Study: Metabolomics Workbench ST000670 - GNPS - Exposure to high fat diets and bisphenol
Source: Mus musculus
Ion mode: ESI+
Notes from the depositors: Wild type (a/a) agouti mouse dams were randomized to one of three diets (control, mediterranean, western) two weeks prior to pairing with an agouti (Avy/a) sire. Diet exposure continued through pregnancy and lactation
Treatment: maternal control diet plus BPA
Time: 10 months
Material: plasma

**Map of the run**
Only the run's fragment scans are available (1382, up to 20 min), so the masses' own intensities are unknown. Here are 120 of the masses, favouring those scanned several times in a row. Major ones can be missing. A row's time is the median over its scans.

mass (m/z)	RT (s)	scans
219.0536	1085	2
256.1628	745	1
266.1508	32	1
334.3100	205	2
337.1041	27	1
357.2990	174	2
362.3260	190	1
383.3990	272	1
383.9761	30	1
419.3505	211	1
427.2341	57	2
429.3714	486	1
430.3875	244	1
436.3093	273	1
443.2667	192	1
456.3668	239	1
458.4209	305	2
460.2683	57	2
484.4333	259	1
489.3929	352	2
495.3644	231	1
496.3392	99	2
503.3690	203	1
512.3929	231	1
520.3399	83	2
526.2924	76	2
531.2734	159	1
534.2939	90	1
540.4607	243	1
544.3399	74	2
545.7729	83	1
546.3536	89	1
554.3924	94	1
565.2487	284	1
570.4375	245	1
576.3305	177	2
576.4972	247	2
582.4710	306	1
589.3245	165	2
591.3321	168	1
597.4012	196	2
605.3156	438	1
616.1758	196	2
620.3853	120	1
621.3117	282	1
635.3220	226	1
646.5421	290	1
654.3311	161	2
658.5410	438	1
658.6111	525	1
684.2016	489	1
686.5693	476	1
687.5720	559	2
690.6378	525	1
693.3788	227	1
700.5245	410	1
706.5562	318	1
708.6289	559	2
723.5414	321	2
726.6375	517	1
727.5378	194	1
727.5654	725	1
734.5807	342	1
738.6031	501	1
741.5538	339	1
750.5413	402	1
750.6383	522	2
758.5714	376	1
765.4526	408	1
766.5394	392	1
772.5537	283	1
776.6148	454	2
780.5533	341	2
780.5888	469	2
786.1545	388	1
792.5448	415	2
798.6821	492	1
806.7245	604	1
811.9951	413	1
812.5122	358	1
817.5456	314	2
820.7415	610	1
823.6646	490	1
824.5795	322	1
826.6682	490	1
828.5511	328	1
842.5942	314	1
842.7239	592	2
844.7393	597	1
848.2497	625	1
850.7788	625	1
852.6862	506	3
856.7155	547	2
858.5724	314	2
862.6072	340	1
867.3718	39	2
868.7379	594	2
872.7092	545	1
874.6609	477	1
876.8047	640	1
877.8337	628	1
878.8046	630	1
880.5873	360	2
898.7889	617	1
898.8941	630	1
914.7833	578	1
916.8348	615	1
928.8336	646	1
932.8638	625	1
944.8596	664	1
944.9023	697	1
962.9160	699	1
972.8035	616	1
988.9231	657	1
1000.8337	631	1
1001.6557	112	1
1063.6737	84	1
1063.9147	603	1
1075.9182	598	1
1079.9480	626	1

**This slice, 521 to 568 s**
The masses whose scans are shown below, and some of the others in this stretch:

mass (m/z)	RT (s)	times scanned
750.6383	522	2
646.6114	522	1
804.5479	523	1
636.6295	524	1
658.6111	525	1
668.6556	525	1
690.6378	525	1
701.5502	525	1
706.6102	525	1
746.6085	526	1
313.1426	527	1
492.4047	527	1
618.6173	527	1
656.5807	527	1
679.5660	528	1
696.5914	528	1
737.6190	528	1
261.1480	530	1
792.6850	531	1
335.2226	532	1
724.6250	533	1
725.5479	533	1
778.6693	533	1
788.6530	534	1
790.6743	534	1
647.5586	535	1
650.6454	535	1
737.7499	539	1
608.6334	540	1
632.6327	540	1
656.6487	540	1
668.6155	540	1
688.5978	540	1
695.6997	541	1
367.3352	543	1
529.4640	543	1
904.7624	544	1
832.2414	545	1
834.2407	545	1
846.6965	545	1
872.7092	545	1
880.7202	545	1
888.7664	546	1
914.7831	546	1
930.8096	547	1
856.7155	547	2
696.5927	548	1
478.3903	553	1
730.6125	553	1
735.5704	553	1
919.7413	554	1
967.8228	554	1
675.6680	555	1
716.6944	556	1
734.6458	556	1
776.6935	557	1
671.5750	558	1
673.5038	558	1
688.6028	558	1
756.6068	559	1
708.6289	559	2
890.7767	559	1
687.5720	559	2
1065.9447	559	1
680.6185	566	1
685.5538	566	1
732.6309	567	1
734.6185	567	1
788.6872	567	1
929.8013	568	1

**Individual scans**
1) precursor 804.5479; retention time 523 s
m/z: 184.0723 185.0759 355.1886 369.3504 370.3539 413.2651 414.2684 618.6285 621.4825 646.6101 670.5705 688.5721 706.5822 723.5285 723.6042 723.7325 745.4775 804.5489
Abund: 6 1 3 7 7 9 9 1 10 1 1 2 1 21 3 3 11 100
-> Precursor loses C3H9N to 745.4775. A weak lead: PC 36:4, C44H80NO8P, [M+Na]+. This ion alone may not settle the call. Estimated probability 0.53.

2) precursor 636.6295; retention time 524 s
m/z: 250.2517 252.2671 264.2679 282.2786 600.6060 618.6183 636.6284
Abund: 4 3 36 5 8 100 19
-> Lipid: Cer 18:1;O2/23:0 (C41H81NO3, [M+H]+). Double-bond positions are not determined.

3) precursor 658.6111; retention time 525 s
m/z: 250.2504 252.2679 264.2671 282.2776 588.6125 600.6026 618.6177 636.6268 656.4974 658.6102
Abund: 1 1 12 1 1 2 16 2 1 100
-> Comes out with scan 2, and the two masses fit one molecule, C41H81NO3, as [M+H]+ there and [M+Na]+ here. That would make the ion C41H81NNaO3+.

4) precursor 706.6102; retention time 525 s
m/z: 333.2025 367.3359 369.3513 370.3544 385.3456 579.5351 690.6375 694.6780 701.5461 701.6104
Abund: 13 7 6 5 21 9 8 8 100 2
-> Ion formula C42H85KNO4+; adduct and structure open. This ion alone may not settle the call. Some main peaks are unassigned, so the spectrum may be mixed.

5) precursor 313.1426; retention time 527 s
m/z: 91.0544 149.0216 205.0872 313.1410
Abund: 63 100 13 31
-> [M+H]+ of C19H20O4: Benzyl butyl phthalate, CCCCOC(=O)c1ccccc1C(=O)OCc1ccccc1, or an isomer much like it. Estimated probability 0.91.

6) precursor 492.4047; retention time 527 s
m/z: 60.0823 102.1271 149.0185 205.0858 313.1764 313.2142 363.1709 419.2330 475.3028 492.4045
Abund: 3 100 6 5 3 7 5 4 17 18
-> Best ion formula, uncertain: C30H54NO4+. This scan alone may not settle the call. Estimated probability 0.78.

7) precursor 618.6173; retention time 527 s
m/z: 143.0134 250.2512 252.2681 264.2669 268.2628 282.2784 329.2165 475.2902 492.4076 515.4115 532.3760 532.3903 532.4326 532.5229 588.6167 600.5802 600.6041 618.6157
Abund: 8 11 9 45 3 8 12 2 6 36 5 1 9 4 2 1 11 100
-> Comes out with scan 2, and the two masses fit one molecule, C41H81NO3, as [M+H]+ there and [M+H-H2O]+ here. The ion is then C41H80NO2+.

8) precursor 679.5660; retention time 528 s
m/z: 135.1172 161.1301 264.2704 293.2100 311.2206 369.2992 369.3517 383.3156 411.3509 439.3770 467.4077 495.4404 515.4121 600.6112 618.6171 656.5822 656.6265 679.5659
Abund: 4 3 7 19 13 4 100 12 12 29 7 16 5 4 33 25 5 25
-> Ion formula C45H75O4+; adduct and structure open. Estimated probability 0.95. Class: Steroids and steroid derivatives.

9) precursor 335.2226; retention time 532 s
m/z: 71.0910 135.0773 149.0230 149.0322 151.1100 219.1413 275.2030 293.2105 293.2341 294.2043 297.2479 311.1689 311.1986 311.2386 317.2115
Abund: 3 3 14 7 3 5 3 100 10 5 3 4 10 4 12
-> Ion formula C20H31O4+; adduct and structure open. Estimated probability 0.96.

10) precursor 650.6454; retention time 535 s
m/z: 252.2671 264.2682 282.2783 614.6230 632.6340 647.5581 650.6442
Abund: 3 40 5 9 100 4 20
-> Cer 18:1;O2/24:0, C42H83NO3, [M+H]+; ceramide by its class-specific fragments.

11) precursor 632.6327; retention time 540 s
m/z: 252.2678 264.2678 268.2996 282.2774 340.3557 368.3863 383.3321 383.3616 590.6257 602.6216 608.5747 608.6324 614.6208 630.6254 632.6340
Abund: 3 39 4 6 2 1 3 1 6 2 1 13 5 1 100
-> Elutes with scan 10, and the two masses fit one molecule, C42H83NO3, as [M+H]+ there and [M+H-H2O]+ here. The ion is then C42H82NO2+.

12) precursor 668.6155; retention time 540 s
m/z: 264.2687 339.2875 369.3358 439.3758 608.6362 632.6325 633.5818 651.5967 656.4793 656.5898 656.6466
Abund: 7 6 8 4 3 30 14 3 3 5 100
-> Ion formula C41H82NO5+; adduct and structure open. Some main peaks are unassigned, so the spectrum may be mixed.

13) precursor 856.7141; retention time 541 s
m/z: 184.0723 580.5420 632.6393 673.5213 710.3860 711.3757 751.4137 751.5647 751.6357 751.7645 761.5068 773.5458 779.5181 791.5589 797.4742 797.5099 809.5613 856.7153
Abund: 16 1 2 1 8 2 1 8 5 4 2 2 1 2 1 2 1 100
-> Level 3: PC O-42:2 | C50H98NO7P | [M+H]+.

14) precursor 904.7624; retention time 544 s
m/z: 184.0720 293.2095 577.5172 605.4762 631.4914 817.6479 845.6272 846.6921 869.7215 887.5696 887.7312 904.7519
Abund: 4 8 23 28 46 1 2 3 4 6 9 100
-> Level 3: C55H98O8 | [M+NH4]+ | TG 52:4;O2 or isomer. Class: triacylglycerol.

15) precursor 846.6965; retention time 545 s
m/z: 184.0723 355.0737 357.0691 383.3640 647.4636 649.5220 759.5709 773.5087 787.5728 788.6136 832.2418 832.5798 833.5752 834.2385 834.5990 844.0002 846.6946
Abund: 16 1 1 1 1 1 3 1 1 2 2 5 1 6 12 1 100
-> Level 3: PC 40:0 | C48H96NO8P | [M+H]+.

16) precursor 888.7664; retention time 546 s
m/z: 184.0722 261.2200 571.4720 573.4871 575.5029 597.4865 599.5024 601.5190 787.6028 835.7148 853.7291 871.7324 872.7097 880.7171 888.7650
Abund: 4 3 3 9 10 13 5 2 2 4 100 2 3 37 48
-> Precursor loses H2O + NH3 to 853.7291. Best ion formula, uncertain: C55H102NO7+.

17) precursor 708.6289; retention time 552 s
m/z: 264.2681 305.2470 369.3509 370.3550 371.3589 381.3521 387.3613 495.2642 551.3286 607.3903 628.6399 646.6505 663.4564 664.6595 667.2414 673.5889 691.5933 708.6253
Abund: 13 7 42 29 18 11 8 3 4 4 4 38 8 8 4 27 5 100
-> Precursor loses H2O + NH3 to 673.5889. Best ion formula, uncertain: C47H82NO3+. Estimated probability 0.59.

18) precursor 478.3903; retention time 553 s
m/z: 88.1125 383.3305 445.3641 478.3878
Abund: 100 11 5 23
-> Best ion formula, uncertain: C29H52NO4+. Estimated probability 0.59. Class: Steroids and steroid derivatives.

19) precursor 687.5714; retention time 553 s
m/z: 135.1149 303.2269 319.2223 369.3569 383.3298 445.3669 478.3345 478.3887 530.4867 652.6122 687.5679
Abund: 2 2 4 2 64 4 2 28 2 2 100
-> Best ion formula, uncertain: C47H75O3+. This ion alone may not settle the call. Estimated probability 0.72.

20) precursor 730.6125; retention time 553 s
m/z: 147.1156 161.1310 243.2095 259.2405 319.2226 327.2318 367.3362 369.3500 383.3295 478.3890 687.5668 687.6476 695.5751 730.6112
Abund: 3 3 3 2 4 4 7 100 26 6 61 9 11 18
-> Precursor loses H2O + NH3 to 695.5751. Probably CE 22:6;O, C49H76O3, as [M+NH4]+. Estimated probability 0.79.

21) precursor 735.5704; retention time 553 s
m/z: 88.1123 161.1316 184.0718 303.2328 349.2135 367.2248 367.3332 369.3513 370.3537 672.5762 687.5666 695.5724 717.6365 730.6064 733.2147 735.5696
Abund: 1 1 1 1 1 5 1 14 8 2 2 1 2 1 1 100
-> Appears at about the same time as scan 20, and together they fit one molecule, C49H76O3, as [M+NH4]+ there and [M+Na]+ here. Probably CE 22:6;O, C49H76O3, as [M+Na]+. This ion alone may not settle the call. Estimated probability 0.79.

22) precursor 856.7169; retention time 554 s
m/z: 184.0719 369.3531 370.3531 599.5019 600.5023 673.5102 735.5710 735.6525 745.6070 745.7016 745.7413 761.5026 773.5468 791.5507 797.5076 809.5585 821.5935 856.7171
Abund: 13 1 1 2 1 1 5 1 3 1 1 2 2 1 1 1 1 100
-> [M+H]+ of PC O-42:2, C50H98NO7P (rule-based lipid annotation).

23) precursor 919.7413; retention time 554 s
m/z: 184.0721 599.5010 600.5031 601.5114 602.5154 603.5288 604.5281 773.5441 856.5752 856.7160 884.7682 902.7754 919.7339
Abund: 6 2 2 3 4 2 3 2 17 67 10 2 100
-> Best ion formula, uncertain: C57H100NaO7+.

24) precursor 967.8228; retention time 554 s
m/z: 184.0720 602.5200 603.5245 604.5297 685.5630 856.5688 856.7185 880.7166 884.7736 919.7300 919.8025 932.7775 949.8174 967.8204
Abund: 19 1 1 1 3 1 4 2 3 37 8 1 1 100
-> Best ion formula, uncertain: C57H112N2O7P+.

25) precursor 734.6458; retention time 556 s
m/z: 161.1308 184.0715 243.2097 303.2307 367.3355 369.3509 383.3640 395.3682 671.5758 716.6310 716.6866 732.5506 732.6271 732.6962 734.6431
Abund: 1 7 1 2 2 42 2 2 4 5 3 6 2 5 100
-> Precursor loses H2O to 716.6310. Best ion formula, uncertain: C49H84NO3+. Estimated probability 0.53.
Structure candidates for C49H80O3 [M+NH4]+, most likely first: CCCCCc1oc(C=CCCCCCCCCC(=O)OC2CCC3(C)C(=CCC4C3CCC3(C)C(C(C)CCCC(C)C)CCC43)C2)c(C)c1C 0.21 | other 0.79

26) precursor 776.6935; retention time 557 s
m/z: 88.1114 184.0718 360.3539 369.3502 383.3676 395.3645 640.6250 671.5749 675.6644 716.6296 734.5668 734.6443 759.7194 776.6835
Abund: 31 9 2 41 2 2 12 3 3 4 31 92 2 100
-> Precursor loses C3H6 to 734.6443. Fragments with one fitting formula: 88.1114 C5H14N+.

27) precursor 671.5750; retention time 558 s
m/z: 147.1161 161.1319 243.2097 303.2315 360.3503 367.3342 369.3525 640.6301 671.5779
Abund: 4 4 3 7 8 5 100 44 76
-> Probably CE 20:5, C47H74O2, as [M+H]+. Estimated probability 0.73.

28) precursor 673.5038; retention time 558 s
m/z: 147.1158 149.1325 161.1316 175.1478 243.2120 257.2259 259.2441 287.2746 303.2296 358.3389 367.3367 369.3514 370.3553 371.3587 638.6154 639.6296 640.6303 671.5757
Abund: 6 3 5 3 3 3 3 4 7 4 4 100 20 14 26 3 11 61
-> Reads as inorganic or metal-containing ion. This scan alone may not settle the call. Estimated probability 0.77.

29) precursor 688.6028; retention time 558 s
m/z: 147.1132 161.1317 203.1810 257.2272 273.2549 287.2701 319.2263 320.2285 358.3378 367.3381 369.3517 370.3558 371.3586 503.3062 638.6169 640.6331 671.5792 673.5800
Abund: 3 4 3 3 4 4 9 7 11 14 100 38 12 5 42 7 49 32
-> Comes out with scan 27, and together they fit one molecule, C47H74O2, as [M+H]+ there and [M+NH4]+ here. That would make the ion C47H78NO2+.

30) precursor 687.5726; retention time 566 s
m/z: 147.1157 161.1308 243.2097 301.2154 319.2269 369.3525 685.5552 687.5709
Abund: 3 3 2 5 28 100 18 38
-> Best ion formula, uncertain: C47H75O3+. This ion alone may not settle the call. Estimated probability 0.82.

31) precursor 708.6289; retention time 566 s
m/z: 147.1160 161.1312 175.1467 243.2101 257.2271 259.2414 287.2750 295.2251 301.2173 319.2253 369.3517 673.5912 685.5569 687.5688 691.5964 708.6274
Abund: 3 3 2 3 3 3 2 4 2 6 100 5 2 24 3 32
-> Tentatively CCCc1oc(CCCCCCCCCCC(=O)OC2CCC3(C)C(=CCC4C3CCC3(C)C(C(C)CCCC(C)C)CCC43)C2)c(C)c1C or a related isomer (C47H78O3, [M+NH4]+). Estimated probability 0.52.

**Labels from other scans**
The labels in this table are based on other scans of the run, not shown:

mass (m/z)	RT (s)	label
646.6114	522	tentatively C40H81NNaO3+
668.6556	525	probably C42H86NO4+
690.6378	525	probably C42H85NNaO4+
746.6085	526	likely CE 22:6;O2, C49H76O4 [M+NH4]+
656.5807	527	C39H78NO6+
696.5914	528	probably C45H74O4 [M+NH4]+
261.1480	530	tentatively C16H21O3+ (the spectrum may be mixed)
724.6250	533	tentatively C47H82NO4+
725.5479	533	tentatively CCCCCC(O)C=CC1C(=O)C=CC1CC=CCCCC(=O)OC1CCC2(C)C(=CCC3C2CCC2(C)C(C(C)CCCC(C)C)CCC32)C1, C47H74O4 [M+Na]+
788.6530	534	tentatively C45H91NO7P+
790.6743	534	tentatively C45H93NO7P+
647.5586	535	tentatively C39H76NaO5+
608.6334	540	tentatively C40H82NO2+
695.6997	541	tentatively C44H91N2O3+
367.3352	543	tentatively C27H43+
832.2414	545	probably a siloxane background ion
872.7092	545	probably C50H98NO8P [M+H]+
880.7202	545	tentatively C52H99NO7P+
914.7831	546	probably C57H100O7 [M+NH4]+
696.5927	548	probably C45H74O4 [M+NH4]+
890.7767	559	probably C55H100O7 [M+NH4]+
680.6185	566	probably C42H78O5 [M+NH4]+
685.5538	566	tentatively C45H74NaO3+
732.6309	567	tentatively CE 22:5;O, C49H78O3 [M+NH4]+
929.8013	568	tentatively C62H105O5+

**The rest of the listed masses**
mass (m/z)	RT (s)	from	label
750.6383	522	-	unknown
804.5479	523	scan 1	tentatively PC 36:4, C44H80NO8P [M+Na]+
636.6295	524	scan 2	Cer 18:1;O2/23:0, C41H81NO3 [M+H]+
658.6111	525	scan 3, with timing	probably [M+Na]+ of the molecule that gives 636.6295 (Cer 18:1;O2/23:0)
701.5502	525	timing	probably [M+Na]+ of the molecule that gives 696.5914 (C45H74O4)
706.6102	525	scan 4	probably C42H85KNO4+ (the spectrum may be mixed)
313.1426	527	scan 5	Benzyl butyl phthalate or an isomer, C19H20O4 [M+H]+, usually a lab contaminant
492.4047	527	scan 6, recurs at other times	tentatively C30H54NO4+ (perhaps background, or a peak's tail)
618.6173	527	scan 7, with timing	probably [M+H-H2O]+ of the molecule that gives 636.6295 (Cer 18:1;O2/23:0)
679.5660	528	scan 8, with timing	probably [M+H]+ of the molecule that gives 696.5914 (C45H74O4)
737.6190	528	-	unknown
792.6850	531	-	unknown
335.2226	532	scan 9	C20H31O4+
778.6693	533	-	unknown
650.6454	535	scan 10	Cer 18:1;O2/24:0, C42H83NO3 [M+H]+
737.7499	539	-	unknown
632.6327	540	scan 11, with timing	probably [M+H-H2O]+ of the molecule that gives 650.6454 (Cer 18:1;O2/24:0)
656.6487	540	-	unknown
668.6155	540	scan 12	probably C41H82NO5+ (the spectrum may be mixed)
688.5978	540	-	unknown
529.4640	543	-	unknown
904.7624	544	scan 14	tentatively TG 52:4;O2 or an isomer, C55H98O8 [M+NH4]+
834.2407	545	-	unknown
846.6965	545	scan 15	PC 40:0, C48H96NO8P [M+H]+
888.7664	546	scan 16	tentatively C55H102NO7+
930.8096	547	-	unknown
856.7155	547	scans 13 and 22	PC O-42:2, C50H98NO7P [M+H]+
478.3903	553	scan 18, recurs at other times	tentatively C29H52NO4+ (perhaps background, or a peak's tail)
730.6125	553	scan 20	likely CE 22:6;O, C49H76O3 [M+NH4]+
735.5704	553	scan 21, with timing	probably [M+Na]+ of the molecule that gives 730.6125 (likely CE 22:6;O)
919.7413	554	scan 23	tentatively C57H100NaO7+
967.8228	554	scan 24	tentatively C57H112N2O7P+
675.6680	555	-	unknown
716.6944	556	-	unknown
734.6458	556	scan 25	tentatively C49H84NO3+
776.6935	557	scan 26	unknown
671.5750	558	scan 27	likely CE 20:5, C47H74O2 [M+H]+
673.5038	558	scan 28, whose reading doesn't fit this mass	unknown
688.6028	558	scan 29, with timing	probably [M+NH4]+ of the molecule that gives 671.5750 (likely CE 20:5)
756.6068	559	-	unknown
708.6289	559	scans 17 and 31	tentatively CCCc1oc(CCCCCCCCCCC(=O)OC2CCC3(C)C(=CCC4C3CCC3(C)C(C(C)CCCC(C)C)CCC43)C2)c(C)c1C or an isomer, C47H78O3 [M+NH4]+
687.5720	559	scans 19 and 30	tentatively C47H75O3+
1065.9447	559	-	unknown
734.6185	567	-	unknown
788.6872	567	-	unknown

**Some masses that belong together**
- At 524 s, 3 masses probably come from one molecule, Cer 18:1;O2/23:0 (C41H81NO3): 636.6295 [M+H]+, 658.6111 [M+Na]+ and 618.6173 [M+H-H2O]+.
- At 528 s, 3 masses probably come from one molecule, C45H74O4: 696.5914 [M+NH4]+, 679.5660 [M+H]+ and 701.5502 [M+Na]+.
- At 535 s, 2 masses probably come from one molecule, Cer 18:1;O2/24:0 (C42H83NO3): 650.6454 [M+H]+ and 632.6327 [M+H-H2O]+.
- At 553 s, 2 masses probably come from one molecule, likely CE 22:6;O (C49H76O3): 730.6125 [M+NH4]+ and 735.5704 [M+Na]+.
- At 558 s, 2 masses probably come from one molecule, likely CE 20:5 (C47H74O2): 671.5750 [M+H]+ and 688.6028 [M+NH4]+.